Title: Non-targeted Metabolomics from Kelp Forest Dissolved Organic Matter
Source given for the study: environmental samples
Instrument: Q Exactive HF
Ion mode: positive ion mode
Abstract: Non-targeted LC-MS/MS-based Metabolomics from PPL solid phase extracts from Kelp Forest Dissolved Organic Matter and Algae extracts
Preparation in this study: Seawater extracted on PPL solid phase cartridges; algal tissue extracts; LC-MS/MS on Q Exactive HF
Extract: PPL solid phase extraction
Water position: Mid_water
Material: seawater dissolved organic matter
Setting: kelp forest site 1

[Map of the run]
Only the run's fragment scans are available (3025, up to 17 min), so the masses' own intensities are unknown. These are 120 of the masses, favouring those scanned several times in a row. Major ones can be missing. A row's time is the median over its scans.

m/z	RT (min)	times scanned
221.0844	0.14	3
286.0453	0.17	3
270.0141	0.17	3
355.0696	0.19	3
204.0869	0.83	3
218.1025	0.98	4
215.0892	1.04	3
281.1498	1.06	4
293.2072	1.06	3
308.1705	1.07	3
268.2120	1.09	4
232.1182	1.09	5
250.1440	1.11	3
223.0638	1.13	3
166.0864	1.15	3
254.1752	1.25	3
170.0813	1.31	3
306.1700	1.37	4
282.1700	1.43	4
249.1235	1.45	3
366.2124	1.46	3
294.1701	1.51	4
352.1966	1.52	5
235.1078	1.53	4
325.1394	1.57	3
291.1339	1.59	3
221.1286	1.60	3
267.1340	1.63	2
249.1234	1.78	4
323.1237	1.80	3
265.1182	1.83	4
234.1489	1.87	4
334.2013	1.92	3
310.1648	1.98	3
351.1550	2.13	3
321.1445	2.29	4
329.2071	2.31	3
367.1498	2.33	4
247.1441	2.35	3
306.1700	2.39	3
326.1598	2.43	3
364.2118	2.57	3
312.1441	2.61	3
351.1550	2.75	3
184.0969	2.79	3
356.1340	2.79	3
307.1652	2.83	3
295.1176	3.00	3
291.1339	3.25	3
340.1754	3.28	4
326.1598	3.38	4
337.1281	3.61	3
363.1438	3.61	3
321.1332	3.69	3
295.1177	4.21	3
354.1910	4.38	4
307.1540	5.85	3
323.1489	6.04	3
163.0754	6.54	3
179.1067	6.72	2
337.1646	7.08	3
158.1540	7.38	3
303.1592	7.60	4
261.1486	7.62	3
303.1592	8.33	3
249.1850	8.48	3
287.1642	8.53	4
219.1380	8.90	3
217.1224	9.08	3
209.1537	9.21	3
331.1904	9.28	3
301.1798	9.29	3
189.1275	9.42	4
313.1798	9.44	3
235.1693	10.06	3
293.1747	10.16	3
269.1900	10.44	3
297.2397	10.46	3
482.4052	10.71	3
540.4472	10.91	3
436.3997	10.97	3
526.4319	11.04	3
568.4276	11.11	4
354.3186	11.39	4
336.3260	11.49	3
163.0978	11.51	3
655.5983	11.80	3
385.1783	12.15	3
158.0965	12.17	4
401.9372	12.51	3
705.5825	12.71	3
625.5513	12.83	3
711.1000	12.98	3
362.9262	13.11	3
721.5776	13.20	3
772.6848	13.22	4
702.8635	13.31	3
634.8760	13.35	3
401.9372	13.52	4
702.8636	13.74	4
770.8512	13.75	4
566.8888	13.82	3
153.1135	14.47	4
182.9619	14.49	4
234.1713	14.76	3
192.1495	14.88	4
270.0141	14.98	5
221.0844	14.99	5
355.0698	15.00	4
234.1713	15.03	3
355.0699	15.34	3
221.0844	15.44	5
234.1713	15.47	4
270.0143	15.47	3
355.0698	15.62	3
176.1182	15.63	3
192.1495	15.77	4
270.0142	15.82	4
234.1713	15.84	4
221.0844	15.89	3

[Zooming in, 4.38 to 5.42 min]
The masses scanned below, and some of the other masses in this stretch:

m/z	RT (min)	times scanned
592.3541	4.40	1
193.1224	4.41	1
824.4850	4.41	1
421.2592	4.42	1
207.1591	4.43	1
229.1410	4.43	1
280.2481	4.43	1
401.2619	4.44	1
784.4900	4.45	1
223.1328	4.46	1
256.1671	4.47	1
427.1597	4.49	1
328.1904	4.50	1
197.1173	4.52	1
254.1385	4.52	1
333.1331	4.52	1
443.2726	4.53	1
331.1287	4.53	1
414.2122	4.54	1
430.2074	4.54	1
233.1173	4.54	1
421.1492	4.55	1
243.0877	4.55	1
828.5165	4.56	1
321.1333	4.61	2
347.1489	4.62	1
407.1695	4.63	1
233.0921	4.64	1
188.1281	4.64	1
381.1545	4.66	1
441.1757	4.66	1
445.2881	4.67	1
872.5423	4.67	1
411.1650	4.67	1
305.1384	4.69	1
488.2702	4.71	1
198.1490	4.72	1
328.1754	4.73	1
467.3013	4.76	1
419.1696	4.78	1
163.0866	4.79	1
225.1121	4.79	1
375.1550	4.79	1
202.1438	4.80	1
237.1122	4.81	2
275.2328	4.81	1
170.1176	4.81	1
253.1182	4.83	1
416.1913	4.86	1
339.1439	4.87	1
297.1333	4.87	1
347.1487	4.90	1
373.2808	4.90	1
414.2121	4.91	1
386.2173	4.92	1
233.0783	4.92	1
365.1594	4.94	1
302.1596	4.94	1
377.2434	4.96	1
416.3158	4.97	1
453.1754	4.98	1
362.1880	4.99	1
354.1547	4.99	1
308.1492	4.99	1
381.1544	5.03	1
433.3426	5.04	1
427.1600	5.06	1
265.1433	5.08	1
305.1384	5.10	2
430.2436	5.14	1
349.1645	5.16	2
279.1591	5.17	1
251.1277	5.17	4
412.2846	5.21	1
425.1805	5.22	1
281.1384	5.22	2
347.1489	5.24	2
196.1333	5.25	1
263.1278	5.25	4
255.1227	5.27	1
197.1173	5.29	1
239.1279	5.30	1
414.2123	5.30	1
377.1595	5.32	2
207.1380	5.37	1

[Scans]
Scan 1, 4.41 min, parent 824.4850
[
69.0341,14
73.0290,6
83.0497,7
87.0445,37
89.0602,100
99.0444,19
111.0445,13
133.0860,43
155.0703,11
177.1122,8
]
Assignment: Best ion formula, uncertain: C36H74NO19+. Estimated probability 0.59.
Ranked candidates for C36H70O19 [M+NH4]+:
OCCOCCOCCOCCOCCOCCOCCOCCOC1COC2C(OCCOCCOCCOCCOCCOCCOCCO)COC12 (in silico) 0.09
OCCOCCOCCOCCOCCOCCOCCOCCOCCOC1COC2C(OCCOCCOCCOCCOCCOCCO)COC12 (in silico) 0.03
not listed 0.88

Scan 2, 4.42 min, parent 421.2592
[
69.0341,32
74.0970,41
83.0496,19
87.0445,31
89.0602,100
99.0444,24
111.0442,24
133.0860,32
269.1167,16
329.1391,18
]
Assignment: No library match. No formula scored well. Low-mass fragments fit 133.0860 C6H13O3+, 89.0602 C4H9O2+, 87.0445 C4H7O2+, 74.0970 C4H12N+, 69.0341 C4H5O+.

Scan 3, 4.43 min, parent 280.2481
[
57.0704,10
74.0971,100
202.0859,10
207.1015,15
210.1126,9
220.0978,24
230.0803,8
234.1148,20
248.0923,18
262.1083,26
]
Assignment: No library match. No formula scored well. Low-mass fragments fit 74.0971 C4H12N+, 57.0704 C4H9+.

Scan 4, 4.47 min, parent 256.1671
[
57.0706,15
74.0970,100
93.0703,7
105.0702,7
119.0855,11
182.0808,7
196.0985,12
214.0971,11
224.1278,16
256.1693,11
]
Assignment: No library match. Ranked ion formulas (unconfirmed): C10H27NO4P+ 0.23. Low-mass fragments fit 119.0855 C9H11+, 105.0702 C8H9+, 93.0703 C7H9+, 74.0970 C4H12N+.

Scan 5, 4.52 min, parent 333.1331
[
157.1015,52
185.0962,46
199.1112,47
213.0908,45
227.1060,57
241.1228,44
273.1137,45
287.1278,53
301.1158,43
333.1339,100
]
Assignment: Ion C18H21O6+, likely [M+H]+ of C18H20O6; structure open. Estimated probability 0.84.

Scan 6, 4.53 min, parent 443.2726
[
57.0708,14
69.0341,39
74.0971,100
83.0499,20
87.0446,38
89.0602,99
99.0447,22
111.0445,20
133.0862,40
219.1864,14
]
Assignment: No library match. No formula scored well. Low-mass fragments fit 133.0862 C6H13O3+, 89.0602 C4H9O2+, 87.0446 C4H7O2+, 74.0971 C4H12N+, 69.0341 C4H5O+.

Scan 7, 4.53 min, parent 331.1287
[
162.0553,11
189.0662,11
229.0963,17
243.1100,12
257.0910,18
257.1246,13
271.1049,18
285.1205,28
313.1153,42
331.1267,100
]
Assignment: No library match. No formula scored well.

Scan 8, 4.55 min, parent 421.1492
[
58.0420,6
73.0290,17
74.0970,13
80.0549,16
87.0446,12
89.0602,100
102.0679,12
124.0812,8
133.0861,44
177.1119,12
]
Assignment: Ion C21H25O9+, likely [M+H]+ of C21H24O9; structure open. Estimated probability 0.76.

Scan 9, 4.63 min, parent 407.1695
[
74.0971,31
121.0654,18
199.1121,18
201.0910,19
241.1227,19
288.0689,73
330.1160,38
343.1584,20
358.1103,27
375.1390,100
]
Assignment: Best ion formula, uncertain: C21H27O8+. This spectrum alone may not be enough to confirm it. Estimated probability 0.56.

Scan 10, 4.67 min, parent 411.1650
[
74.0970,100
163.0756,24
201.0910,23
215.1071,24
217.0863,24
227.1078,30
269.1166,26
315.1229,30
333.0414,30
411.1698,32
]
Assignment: Best ion formula, uncertain: C20H27O9+. Estimated probability 0.78.

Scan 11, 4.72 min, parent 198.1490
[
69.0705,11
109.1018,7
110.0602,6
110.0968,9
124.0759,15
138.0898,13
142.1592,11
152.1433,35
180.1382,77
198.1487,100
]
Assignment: Composition C11H20NO2+; not identified further. Estimated probability 1.00.

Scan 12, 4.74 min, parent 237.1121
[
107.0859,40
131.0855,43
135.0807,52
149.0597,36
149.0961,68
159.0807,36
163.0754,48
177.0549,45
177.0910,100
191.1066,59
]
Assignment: Composition C13H17O4+; not identified further. Estimated probability 1.00.

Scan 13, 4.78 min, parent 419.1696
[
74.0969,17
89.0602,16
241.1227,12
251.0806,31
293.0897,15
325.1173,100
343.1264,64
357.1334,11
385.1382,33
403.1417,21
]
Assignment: Best ion formula, uncertain: C22H27O8+. A better scan would help confirm this. Much of the strong signal is not assigned to this ion.

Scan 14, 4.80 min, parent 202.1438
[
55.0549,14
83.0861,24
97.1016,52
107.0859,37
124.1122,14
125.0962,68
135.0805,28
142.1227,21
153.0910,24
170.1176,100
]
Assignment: Composition C10H20NO3+; not identified further. Estimated probability 1.00.

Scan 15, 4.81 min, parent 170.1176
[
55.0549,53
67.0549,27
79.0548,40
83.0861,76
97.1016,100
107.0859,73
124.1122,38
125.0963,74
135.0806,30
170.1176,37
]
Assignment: Level 3: related to the [M+H-H2O]+ ion of Azelaic acid, O=C(O)CCCCCCCC(=O)O, with +HN -O (-0.9840 Da). 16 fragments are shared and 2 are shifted. Ion formula C9H16NO2+. The link is tentative.

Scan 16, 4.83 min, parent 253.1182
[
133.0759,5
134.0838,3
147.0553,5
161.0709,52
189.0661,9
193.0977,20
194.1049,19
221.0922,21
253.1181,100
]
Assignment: Ion C12H17N2O4+, likely [M+H]+ of C12H16N2O4; structure open. Estimated probability 0.99.
Ranked candidates for C12H16N2O4 [M+H]+:
methyl 3-[5-(3-methoxy-3-oxopropyl)pyrazin-2-yl]propanoate, COC(=O)CCc1cnc(CCC(=O)OC)cn1 0.11
not listed 0.89

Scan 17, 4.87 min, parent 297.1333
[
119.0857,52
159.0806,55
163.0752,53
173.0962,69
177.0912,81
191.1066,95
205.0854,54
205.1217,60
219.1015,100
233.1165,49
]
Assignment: Ion C15H21O6+, likely [M+H]+ of C15H20O6; structure open. Estimated probability 0.78.

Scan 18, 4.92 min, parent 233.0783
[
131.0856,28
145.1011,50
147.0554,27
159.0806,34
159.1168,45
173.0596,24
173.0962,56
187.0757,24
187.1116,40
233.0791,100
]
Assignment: Ion C11H14NaO4+, likely [M+Na]+ of C11H14O4; structure open. Estimated probability 0.80.

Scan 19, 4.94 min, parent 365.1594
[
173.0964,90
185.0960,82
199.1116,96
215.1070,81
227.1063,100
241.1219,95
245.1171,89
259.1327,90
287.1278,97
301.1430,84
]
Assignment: Ion C19H25O7+, likely [M+H]+ of C19H24O7; structure open. Estimated probability 0.93.

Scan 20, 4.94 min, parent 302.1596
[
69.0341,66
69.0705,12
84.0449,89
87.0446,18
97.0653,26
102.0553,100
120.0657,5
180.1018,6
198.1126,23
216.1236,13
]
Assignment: Composition C14H24NO6+; not identified further. Estimated probability 1.00.

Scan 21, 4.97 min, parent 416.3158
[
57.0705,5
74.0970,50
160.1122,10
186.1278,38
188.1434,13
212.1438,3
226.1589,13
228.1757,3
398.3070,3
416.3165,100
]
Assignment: Composition C26H42NO3+; not identified further. Estimated probability 0.97.

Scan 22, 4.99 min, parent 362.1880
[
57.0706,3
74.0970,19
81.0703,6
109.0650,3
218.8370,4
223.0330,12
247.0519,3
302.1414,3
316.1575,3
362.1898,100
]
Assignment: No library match. No formula scored well. Low-mass fragments fit 109.0650 C7H9O+, 81.0703 C6H9+, 74.0970 C4H12N+.

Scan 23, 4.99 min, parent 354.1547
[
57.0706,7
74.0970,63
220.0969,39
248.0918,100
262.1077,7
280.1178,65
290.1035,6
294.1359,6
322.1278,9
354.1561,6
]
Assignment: Ion C17H24NO7+, likely [M+H]+ of C17H23NO7; structure open. Estimated probability 0.86.

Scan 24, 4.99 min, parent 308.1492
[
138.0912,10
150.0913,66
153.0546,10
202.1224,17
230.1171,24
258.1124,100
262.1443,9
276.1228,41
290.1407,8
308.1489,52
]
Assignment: Ion C16H22NO5+, likely [M+H]+ of C16H21NO5; structure open. Estimated probability 0.91.

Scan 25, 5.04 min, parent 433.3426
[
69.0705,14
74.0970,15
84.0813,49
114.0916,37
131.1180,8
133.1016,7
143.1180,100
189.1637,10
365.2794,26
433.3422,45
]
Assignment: Composition C26H45N2O3+; not identified further. Estimated probability 0.97.

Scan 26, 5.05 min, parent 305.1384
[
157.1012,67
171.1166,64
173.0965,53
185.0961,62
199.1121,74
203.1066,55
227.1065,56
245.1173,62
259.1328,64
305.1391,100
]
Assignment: Composition C17H21O5+; not identified further. Estimated probability 1.00.

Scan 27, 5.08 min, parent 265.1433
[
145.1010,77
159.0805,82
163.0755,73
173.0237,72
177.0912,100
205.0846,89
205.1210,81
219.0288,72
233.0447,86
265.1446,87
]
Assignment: Composition C15H21O4+; not identified further. Estimated probability 1.00.

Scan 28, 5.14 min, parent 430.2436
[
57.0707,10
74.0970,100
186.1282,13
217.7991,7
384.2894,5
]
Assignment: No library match. Ranked ion formulas (unconfirmed): C21H36NO8+ 0.57. Low-mass fragments fit 74.0970 C4H12N+.

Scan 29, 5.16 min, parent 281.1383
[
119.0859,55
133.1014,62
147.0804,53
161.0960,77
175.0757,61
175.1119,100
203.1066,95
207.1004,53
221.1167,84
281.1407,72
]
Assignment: Ion C15H21O5+, likely [M+H]+ of C15H20O5; structure open. Estimated probability 0.83.

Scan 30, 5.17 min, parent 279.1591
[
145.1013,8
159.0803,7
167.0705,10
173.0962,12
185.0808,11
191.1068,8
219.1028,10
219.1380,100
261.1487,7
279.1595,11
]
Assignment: Composition C16H23O4+; not identified further. Estimated probability 1.00.

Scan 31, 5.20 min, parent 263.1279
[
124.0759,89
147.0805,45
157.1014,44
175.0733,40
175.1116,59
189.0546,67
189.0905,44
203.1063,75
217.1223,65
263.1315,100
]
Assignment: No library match. No formula scored well. Neutral losses: CH2O2 to 217.1223, C2H4O2 to 203.1063. Low-mass fragments fit 157.1014 C12H13+, 124.0759 C7H10NO+.

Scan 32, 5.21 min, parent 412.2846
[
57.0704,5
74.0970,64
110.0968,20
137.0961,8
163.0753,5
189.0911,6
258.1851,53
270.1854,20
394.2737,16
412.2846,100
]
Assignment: Composition C26H38NO3+; not identified further. Estimated probability 0.99.

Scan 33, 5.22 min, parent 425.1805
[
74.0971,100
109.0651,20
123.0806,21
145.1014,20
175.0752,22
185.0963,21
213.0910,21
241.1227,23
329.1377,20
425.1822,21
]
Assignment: Best ion formula, uncertain: C21H29O9+. Estimated probability 0.59.
Ranked candidates for C21H28O9 [M+H]+:
neosolaniol, CC(=O)OCC12CC(OC(C)=O)C(C)=CC1OC1C(O)C(OC(C)=O)C2(C)C12CO2 0.21
CC(=O)OCC12CC(O)C(C)=CC1OC1C(OC(C)=O)C(OC(C)=O)C2(C)C12CO2 0.09
not listed 0.70

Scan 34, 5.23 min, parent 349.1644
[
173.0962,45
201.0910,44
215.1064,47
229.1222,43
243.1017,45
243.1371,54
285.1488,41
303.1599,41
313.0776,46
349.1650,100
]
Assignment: Ion C19H25O6+, likely [M+H]+ of C19H24O6; structure open. Estimated probability 0.83.

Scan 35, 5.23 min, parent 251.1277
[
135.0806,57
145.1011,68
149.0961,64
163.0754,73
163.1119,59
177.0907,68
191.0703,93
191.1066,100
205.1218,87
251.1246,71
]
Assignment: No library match. No formula scored well. Neutral losses: CH2O2 to 205.1218, C2H4O2 to 191.1066. Low-mass fragments fit 163.1119 C11H15O+, 149.0961 C10H13O+, 145.1011 C11H13+, 135.0806 C9H11O+.

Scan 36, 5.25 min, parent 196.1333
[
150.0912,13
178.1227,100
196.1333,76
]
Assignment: Composition C11H18NO2+; not identified further. Estimated probability 1.00.

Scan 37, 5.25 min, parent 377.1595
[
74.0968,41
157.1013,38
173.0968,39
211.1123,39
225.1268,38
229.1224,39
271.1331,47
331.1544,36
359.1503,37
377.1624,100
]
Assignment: Ion C20H25O7+, likely [M+H]+ of C20H24O7; structure open. Estimated probability 0.80.

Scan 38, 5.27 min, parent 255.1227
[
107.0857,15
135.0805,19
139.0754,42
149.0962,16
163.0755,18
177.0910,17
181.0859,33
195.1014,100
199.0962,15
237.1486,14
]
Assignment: Ion C13H19O5+, likely [M+H]+ of C13H18O5; structure open. Estimated probability 0.94.

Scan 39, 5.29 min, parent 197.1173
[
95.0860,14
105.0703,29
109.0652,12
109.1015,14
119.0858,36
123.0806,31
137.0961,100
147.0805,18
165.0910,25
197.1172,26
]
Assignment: Composition C11H17O3+; not identified further. Estimated probability 1.00.

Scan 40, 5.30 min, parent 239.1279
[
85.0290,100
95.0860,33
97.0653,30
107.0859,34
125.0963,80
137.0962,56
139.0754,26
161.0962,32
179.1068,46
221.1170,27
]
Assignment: Ion C13H19O4+, likely [M+H]+ of C13H18O4; structure open. Estimated probability 0.96.

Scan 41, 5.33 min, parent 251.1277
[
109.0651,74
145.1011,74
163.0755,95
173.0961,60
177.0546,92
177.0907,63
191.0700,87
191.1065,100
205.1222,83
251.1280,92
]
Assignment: Ion C14H19O4+, likely [M+H]+ of C14H18O4; structure open. Estimated probability 0.87.

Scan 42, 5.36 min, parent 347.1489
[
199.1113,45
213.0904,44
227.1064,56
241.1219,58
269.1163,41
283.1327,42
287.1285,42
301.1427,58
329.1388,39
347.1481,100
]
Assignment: Ion C19H23O6+, likely [M+H]+ of C19H22O6; structure open. Estimated probability 0.85.

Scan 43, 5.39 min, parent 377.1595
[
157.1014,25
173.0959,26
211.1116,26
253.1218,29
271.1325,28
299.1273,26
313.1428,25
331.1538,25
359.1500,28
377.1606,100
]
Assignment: Ion C20H25O7+, likely [M+H]+ of C20H24O7; structure open. Estimated probability 0.71.

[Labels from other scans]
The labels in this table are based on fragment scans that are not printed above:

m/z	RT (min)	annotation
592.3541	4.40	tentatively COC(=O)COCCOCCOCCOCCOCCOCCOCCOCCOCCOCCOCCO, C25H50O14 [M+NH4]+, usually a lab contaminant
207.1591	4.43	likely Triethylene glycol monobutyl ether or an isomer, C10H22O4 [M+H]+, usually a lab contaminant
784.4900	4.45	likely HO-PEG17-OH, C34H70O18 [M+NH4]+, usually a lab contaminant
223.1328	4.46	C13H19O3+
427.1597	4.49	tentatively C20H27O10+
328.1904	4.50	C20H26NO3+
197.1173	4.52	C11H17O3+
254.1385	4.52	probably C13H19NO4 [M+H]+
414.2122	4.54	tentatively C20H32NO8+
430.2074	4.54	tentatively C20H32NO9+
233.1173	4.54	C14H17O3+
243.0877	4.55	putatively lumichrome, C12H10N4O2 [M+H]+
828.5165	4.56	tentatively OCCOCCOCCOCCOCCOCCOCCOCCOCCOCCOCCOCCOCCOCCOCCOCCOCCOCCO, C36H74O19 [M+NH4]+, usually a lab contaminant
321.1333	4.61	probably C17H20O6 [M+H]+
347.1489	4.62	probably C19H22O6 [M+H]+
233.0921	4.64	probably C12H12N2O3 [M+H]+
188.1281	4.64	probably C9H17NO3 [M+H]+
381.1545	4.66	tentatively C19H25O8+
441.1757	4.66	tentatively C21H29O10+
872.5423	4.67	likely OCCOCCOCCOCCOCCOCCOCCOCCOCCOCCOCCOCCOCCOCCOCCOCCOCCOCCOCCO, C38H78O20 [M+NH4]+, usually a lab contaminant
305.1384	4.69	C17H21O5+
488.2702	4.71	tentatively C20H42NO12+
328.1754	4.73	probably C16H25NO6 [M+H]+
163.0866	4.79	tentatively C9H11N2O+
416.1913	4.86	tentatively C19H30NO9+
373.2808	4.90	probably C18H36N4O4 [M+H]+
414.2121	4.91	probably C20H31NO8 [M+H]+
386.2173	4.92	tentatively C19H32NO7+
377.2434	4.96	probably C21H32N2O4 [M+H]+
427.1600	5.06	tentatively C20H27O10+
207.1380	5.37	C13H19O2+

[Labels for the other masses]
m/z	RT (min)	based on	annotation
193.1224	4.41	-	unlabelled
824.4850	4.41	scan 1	tentatively C36H74NO19+, in a PEG-type series, so probably a contaminant
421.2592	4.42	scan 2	unlabelled
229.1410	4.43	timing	probably [M+Na]+ of the molecule that gives 207.1591 (likely Triethylene glycol monobutyl ether or an isomer), usually a lab contaminant
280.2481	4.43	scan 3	unlabelled
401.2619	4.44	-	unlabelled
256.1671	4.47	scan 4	unlabelled
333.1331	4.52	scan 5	probably C18H20O6 [M+H]+
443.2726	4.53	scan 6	unlabelled
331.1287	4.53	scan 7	unlabelled
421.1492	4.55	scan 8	probably C21H24O9 [M+H]+
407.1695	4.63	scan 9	tentatively C21H27O8+
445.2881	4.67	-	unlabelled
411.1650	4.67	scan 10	tentatively C20H27O9+
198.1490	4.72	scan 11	C11H20NO2+
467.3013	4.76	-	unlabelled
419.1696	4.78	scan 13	tentatively C22H27O8+ (the spectrum may be mixed)
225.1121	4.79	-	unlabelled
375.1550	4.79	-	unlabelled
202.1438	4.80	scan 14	C10H20NO3+
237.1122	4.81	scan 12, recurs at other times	C13H17O4+ (perhaps background, or a peak's tail)
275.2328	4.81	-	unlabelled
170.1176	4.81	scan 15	C9H16NO2+
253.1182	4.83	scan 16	probably C12H16N2O4 [M+H]+
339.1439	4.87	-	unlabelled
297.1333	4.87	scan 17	probably C15H20O6 [M+H]+
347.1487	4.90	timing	probably [M+H-H2O]+ of the molecule that gives 365.1594 (C19H24O7)
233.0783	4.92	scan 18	probably C11H14O4 [M+Na]+
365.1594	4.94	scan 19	probably C19H24O7 [M+H]+
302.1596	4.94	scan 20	C14H24NO6+
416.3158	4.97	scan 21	C26H42NO3+
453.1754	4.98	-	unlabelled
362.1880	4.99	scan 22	unlabelled
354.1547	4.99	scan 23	probably C17H23NO7 [M+H]+
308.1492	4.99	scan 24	probably C16H21NO5 [M+H]+
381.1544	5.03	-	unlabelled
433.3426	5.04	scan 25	C26H45N2O3+
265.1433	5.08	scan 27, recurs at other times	C15H21O4+ (perhaps background, or a peak's tail)
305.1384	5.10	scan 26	C17H21O5+
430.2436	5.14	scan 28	unlabelled
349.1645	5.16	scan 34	probably C19H24O6 [M+H]+
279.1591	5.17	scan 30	C16H23O4+
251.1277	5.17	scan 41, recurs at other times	probably C14H18O4 [M+H]+ (perhaps background, or a peak's tail)
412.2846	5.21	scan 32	C26H38NO3+
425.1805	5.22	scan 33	tentatively C21H29O9+
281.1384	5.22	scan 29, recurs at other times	probably C15H20O5 [M+H]+ (perhaps background, or a peak's tail)
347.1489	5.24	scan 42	probably C19H22O6 [M+H]+
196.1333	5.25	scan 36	C11H18NO2+
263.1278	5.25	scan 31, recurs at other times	unlabelled (perhaps background, or a peak's tail)
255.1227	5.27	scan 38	probably C13H18O5 [M+H]+
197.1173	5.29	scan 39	C11H17O3+
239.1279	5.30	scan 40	probably C13H18O4 [M+H]+
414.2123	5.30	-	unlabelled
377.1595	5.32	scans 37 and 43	probably C20H24O7 [M+H]+

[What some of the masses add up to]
- At 4.43 min, 2 masses probably come from one molecule, likely Triethylene glycol monobutyl ether or an isomer (C10H22O4), usually a lab contaminant: 207.1591 [M+H]+ and 229.1410 [M+Na]+.
- At 4.94 min, 2 masses probably come from one molecule, C19H24O7: 365.1594 [M+H]+ and 347.1487 [M+H-H2O]+.